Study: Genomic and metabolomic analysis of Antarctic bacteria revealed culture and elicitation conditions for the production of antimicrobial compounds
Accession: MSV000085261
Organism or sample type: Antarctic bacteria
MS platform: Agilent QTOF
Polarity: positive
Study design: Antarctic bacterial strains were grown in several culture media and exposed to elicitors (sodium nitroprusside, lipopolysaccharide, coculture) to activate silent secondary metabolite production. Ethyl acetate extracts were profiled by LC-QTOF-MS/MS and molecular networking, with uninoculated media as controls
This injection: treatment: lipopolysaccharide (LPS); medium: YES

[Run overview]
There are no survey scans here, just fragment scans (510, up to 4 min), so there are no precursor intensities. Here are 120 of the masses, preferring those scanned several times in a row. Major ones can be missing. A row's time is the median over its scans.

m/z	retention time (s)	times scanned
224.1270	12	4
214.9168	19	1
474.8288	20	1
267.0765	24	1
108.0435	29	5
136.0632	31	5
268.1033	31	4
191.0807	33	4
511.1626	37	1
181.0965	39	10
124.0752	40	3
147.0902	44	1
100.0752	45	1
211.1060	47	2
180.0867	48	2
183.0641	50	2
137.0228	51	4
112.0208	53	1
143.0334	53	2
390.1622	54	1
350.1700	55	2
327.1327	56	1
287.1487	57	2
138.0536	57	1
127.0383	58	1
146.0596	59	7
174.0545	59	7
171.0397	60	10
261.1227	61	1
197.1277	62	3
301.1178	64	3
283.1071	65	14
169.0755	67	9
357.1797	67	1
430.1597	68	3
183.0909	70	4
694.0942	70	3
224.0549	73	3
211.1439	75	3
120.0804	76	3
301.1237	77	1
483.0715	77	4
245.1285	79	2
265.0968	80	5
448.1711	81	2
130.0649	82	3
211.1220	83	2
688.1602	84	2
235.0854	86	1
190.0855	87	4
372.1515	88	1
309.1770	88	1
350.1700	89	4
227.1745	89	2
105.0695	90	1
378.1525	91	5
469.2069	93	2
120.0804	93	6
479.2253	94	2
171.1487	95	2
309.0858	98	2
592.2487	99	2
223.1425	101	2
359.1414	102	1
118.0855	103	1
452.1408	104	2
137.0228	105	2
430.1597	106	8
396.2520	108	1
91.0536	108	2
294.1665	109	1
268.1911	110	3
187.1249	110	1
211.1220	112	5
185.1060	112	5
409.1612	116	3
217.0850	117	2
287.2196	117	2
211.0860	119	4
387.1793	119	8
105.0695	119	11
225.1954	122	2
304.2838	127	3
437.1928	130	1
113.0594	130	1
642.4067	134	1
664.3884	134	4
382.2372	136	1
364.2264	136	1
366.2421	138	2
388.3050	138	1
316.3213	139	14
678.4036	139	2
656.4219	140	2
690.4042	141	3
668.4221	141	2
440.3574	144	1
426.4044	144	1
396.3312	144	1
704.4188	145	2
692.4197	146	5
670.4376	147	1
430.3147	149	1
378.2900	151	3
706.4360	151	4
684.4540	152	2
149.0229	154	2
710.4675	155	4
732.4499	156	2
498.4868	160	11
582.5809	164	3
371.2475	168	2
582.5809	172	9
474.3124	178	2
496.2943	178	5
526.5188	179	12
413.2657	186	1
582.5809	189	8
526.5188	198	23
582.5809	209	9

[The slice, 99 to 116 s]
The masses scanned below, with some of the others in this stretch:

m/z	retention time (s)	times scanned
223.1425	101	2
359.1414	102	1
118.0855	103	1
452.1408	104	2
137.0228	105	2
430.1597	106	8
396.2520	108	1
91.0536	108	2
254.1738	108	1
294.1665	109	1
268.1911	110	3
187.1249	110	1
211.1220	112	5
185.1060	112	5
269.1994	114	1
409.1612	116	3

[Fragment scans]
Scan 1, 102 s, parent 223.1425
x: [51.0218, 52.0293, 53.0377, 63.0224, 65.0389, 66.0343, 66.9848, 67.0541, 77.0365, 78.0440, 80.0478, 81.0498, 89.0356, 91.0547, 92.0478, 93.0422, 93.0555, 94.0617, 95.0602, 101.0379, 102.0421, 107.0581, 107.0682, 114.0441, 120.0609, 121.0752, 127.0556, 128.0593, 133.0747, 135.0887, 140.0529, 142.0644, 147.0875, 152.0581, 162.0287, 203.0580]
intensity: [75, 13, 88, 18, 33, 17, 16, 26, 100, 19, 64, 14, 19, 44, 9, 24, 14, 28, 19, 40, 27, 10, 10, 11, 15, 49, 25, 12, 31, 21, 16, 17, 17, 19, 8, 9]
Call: Ion formula probably C12H19N2O2+. This scan alone may not settle the call. Confidence 0.79.
Annotated peaks:
51.0218: C4H3+
53.0377: C4H5+
63.0224: C5H3+
65.0389: C5H5+
66.0343: C4H4N+
67.0541: C5H7+
80.0478: C5H6N+
89.0356: C2H5N2O2+
91.0547: C7H7+
92.0478: C6H6N+
95.0602: C5H7N2+
101.0379: C8H5+
121.0752: C7H9N2+
133.0747: C8H9N2+
142.0644: C10H8N+

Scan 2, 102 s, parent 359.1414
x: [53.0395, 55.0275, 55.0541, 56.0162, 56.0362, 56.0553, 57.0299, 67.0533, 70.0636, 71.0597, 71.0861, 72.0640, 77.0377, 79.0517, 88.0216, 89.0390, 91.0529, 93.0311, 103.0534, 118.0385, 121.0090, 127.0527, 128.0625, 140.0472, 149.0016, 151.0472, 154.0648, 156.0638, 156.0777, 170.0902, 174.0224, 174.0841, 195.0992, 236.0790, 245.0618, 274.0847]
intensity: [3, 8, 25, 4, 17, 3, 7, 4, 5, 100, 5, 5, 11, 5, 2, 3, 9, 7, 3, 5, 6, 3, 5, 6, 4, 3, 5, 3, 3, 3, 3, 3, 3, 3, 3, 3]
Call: Ion formula probably C19H23N2O3S+. Confidence 0.51.
Annotated peaks:
55.0275: C2H3N2+
55.0541: C4H7+
70.0636: C4H8N+
71.0597: C3H7N2+
71.0861: C5H11+
77.0377: C6H5+
91.0529: C7H7+
121.0090: C7H5S+
149.0016: C3H5N2O3S+
154.0648: C11H8N+

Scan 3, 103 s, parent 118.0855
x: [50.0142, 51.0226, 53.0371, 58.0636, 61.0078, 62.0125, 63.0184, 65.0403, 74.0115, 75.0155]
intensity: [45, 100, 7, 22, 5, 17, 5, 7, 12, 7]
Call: Ion formula probably C5H12NO2+. Confidence 0.67. Likely class: Carboxylic acids and derivatives.
Annotated peaks:
51.0226: C4H3+
53.0371: C4H5+
58.0636: C3H8N+

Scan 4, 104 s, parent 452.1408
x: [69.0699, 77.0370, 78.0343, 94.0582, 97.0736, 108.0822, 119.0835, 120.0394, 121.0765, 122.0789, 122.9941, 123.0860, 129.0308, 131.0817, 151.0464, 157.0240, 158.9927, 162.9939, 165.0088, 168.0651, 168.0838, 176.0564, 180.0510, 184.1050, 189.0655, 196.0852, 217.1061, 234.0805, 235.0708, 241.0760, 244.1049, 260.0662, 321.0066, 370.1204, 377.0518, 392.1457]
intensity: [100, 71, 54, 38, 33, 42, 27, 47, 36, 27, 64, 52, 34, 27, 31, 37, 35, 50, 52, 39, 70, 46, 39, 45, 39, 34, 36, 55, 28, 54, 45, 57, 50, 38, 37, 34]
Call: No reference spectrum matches. Formula: undetermined. Low-mass fragments fit 78.0343 C5H4N+, 69.0699 C5H9+.

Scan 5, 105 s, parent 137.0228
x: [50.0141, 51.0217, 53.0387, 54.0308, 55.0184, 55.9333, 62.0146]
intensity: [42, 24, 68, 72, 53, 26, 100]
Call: Ion C7H5O3+, likely [M+H]+ of C7H4O3; structure open. This scan alone may not settle the call. Confidence 0.77.
Structure candidates for C7H4O3 [M+H]+, most likely first:
0.18 2,5-dihydroxybicyclo[4.1.0]hepta-1,3,5-trien-7-one, O=c1c2c(O)ccc(O)c12
0.07 2,3-dihydroxybicyclo[4.1.0]hepta-1(6),2,4-trien-7-one, O=c1c2ccc(O)c(O)c12
0.07 5,6-dioxocyclohexa-1,3-diene-1-carbaldehyde, O=CC1=CC=CC(=O)C1=O
0.05 O=Cc1ccc(O)c2c1O2
0.63 none of these
Annotated peaks:
51.0217: C4H3+
53.0387: C4H5+
55.0184: C3H3O+

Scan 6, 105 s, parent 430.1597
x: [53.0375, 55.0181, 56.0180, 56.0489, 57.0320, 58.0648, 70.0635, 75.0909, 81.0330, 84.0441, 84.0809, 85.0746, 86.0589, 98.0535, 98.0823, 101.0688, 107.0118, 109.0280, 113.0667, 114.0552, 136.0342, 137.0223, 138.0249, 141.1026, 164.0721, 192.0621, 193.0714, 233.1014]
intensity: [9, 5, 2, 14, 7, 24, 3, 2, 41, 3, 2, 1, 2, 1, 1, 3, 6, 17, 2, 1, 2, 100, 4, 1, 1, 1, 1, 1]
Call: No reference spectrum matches. Candidate ion formulas, none certain: C21H24N3O7+, score 0.26. Low-mass fragments fit 58.0648 C3H8N+, 57.0320 C3H5O+, 56.0489 C3H6N+, 55.0181 C3H3O+.

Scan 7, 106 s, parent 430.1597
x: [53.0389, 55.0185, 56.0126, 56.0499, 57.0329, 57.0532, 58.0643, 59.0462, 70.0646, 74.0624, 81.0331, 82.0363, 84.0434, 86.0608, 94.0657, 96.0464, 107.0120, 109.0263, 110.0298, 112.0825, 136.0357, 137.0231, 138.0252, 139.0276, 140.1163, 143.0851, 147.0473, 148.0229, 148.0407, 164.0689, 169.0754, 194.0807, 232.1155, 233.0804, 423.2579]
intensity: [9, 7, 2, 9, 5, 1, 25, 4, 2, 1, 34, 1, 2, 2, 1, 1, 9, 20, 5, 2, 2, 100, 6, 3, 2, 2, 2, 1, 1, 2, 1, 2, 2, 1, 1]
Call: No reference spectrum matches. Candidate ion formulas, none certain: C21H24N3O7+, score 0.35. Low-mass fragments fit 58.0643 C3H8N+, 56.0499 C3H6N+, 55.0185 C3H3O+, 53.0389 C4H5+.

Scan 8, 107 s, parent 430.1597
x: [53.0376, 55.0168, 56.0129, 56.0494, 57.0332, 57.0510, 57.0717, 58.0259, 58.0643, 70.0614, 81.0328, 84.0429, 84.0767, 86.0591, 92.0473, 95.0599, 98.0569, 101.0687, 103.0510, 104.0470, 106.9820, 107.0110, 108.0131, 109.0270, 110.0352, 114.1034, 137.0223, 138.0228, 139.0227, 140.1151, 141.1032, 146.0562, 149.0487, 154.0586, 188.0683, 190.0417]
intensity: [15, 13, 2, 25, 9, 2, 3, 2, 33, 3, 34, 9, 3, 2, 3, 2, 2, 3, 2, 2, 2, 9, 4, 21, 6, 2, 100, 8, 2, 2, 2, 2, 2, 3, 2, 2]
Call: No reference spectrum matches. Formula: undetermined. Low-mass fragments fit 58.0643 C3H8N+, 57.0332 C3H5O+, 56.0494 C3H6N+, 55.0168 C3H3O+.

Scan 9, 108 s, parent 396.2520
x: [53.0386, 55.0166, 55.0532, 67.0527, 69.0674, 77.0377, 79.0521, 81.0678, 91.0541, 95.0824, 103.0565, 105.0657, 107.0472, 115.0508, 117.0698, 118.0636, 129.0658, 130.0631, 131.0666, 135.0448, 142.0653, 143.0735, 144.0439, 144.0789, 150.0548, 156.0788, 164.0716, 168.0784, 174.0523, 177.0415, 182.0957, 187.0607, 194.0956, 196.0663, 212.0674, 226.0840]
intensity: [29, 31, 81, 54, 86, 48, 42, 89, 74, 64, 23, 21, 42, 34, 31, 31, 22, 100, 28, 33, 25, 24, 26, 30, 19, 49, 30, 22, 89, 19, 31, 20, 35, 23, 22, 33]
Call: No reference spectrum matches. Formula: undetermined. Low-mass fragments fit 142.0653 C10H8N+, 117.0698 C9H9+, 91.0541 C7H7+, 55.0532 C4H7+, 55.0166 C3H3O+, 53.0386 C4H5+. Often a marker: 91.0541 (benzyl or tropylium); isomers are possible.

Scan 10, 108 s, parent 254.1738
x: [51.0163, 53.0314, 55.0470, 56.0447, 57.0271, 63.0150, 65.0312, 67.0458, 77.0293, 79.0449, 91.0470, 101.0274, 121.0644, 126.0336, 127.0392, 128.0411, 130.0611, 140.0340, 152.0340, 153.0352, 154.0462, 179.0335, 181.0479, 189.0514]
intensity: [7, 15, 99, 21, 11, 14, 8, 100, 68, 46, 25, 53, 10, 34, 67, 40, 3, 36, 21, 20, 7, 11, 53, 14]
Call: Ion formula probably C14H24NO3+. This scan alone may not settle the call. Some main peaks are unassigned, so the spectrum may be mixed.

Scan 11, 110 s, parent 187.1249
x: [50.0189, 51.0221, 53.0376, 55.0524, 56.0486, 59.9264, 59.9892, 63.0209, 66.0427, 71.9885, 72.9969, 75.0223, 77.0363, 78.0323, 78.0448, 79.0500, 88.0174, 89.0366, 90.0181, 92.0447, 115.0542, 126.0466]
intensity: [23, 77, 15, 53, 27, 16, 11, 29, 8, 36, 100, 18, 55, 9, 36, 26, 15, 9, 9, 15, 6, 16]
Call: Ion C9H19N2S+, likely [M+H]+ of C9H18N2S; structure open. This scan alone may not settle the call. Confidence 0.85.
Annotated peaks:
51.0221: C4H3+
53.0376: C4H5+
56.0486: C3H6N+
59.9892: CH2NS+
71.9885: C2H2NS+
78.0323: C5H4N+

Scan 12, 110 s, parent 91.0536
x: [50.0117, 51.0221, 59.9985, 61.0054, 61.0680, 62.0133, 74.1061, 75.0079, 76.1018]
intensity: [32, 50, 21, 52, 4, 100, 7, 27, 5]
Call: Ion formula probably C7H7+. This scan alone may not settle the call. Confidence 0.81.
Annotated peaks:
51.0221: C4H3+

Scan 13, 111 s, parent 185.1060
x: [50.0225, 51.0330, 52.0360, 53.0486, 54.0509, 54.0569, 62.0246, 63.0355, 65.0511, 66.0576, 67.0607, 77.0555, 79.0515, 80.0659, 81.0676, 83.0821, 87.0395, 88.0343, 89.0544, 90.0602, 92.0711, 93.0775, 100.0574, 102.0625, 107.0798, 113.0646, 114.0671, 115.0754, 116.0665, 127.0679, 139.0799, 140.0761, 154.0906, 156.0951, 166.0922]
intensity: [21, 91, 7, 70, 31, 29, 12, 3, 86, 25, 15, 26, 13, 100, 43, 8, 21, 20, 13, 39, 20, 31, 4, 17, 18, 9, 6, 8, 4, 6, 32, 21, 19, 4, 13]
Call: The ion is C12H13N2+. This scan alone may not settle the call. Some main peaks are unassigned, so the spectrum may be mixed.

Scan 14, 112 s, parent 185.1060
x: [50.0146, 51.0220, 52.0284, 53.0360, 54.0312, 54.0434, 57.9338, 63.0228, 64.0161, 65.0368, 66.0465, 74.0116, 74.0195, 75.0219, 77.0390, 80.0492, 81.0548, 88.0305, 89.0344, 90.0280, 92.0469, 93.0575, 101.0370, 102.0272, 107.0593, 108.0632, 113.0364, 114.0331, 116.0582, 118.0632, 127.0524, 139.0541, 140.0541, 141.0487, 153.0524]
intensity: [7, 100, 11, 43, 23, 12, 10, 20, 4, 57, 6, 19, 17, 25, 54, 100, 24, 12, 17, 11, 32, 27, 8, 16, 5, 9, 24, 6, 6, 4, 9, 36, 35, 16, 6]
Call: Ion C12H13N2+, likely [M+H]+ of C12H12N2; structure open. Confidence 0.96.
Annotated peaks:
51.0220: C4H3+
63.0228: C5H3+
65.0368: C5H5+
77.0390: C6H5+
80.0492: C5H6N+
101.0370: C8H5+
107.0593: C6H7N2+
118.0632: C8H8N+
127.0524: C10H7+
139.0541: C11H7+

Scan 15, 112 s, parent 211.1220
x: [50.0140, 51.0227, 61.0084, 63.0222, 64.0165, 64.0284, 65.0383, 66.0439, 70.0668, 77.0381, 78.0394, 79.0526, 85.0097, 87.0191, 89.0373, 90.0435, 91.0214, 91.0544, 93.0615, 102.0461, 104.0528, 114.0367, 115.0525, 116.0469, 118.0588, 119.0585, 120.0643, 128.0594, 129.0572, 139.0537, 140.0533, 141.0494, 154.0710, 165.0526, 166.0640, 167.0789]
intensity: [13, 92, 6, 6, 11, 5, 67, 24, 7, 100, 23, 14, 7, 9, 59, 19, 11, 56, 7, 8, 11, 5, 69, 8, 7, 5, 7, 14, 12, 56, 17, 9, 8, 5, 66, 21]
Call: Ion C14H15N2+, likely [M+H]+ of C14H14N2; structure open. Confidence 0.84.
Annotated peaks:
51.0227: C4H3+
63.0222: C5H3+
64.0165: C4H2N+
65.0383: C5H5+
77.0381: C6H5+
79.0526: C6H7+
89.0373: C7H5+
91.0544: C7H7+
115.0525: C9H7+
119.0585: C7H7N2+
139.0537: C11H7+
166.0640: C12H8N+

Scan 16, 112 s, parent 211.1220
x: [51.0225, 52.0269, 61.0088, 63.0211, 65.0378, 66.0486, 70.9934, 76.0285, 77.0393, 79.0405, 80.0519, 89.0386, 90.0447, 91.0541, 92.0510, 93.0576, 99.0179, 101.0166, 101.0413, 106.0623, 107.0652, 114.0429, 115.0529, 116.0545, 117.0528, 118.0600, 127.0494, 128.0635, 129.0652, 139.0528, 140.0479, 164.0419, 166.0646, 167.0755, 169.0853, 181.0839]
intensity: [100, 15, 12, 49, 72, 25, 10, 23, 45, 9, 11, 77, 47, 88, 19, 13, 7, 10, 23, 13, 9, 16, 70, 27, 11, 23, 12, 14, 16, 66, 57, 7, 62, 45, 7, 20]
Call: Ion C14H15N2+, likely [M+H]+ of C14H14N2; structure open. Confidence 0.87.
Structure candidates for C14H14N2 [M+H]+, most likely first:
0.07 N,N-diphenylaziridin-1-amine, c1ccc(N(c2ccccc2)N2CC2)cc1
0.05 2-ethenyl-1,1-diphenylhydrazine, C=CNN(c1ccccc1)c1ccccc1
0.88 none of these
Annotated peaks:
51.0225: C4H3+
63.0211: C5H3+
65.0378: C5H5+
77.0393: C6H5+
89.0386: C7H5+
91.0541: C7H7+
115.0529: C9H7+
139.0528: C11H7+
140.0479: C10H6N+
166.0646: C12H8N+

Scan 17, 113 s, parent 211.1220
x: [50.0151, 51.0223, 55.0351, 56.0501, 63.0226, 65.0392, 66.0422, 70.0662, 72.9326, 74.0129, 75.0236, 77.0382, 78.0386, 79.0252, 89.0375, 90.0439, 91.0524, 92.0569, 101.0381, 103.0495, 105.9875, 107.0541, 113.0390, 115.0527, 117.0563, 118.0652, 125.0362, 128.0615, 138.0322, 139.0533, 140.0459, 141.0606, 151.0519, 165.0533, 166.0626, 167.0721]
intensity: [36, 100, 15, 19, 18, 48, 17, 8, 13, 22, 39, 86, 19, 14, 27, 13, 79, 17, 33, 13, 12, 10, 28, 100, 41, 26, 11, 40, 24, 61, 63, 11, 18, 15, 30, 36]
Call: Ion C14H15N2+, likely [M+H]+ of C14H14N2; structure open. This scan alone may not settle the call. Confidence 0.83.
Structure candidates for C14H14N2 [M+H]+, most likely first:
0.06 N,N-diphenylaziridin-1-amine, c1ccc(N(c2ccccc2)N2CC2)cc1
0.04 2-ethenyl-1,1-diphenylhydrazine, C=CNN(c1ccccc1)c1ccccc1
0.90 none of these
Annotated peaks:
51.0223: C4H3+
56.0501: C3H6N+
63.0226: C5H3+
65.0392: C5H5+
70.0662: C4H8N+
77.0382: C6H5+
89.0375: C7H5+
91.0524: C7H7+
101.0381: C8H5+
113.0390: C9H5+
115.0527: C9H7+
118.0652: C8H8N+
139.0533: C11H7+

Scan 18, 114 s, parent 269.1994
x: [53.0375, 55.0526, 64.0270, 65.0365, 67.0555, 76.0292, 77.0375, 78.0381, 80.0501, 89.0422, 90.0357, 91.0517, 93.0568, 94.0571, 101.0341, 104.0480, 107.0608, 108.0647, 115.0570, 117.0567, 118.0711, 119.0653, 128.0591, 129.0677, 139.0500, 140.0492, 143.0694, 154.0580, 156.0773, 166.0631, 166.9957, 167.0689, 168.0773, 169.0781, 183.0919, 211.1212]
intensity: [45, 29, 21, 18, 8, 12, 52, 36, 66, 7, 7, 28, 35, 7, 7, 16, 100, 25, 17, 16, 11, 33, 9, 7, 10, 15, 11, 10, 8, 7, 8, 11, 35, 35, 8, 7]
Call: Ion C18H25N2+, likely [M+H]+ of C18H24N2; structure open. Confidence 0.81.
Structure candidates for C18H24N2 [M+H]+, most likely first:
0.19 4-N-hexan-2-yl-1-N-phenylbenzene-1,4-diamine, CCCCC(C)Nc1ccc(Nc2ccccc2)cc1
0.18 6PPD, CC(C)CC(C)Nc1ccc(Nc2ccccc2)cc1
0.63 none of these
Annotated peaks:
53.0375: C4H5+
55.0526: C4H7+
67.0555: C5H7+
77.0375: C6H5+
80.0501: C5H6N+
104.0480: C7H6N+
107.0608: C6H7N2+
140.0492: C10H6N+
183.0919: C12H11N2+
211.1212: C14H15N2+

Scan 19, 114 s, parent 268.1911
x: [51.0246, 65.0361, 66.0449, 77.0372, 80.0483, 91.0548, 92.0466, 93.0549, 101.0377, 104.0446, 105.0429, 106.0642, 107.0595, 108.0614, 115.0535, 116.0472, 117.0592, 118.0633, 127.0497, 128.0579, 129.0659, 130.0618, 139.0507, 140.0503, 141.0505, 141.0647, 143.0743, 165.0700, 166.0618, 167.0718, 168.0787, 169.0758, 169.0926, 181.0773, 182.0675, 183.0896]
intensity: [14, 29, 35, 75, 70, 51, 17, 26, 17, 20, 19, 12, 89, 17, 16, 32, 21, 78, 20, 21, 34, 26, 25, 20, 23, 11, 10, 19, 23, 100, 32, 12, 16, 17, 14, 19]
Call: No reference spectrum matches. Formula: undetermined. Low-mass fragments fit 91.0548 C7H7+. Often a marker: 91.0548 (benzyl or tropylium); isomers are possible.

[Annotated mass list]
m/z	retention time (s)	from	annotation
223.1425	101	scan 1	tentatively C12H19N2O2+
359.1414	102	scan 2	tentatively C19H23N2O3S+
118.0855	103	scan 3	tentatively C5H12NO2+
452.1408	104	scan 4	unknown
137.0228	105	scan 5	probably C7H4O3 [M+H]+
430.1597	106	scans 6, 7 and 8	unknown
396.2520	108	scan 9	unknown
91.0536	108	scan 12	tentatively C7H7+
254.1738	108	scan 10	tentatively C14H24NO3+ (the spectrum may be mixed)
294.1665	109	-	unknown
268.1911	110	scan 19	unknown
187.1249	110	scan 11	probably C9H18N2S [M+H]+
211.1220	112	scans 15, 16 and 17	probably C14H14N2 [M+H]+
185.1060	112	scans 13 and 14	probably C12H12N2 [M+H]+
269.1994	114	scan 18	probably C18H24N2 [M+H]+
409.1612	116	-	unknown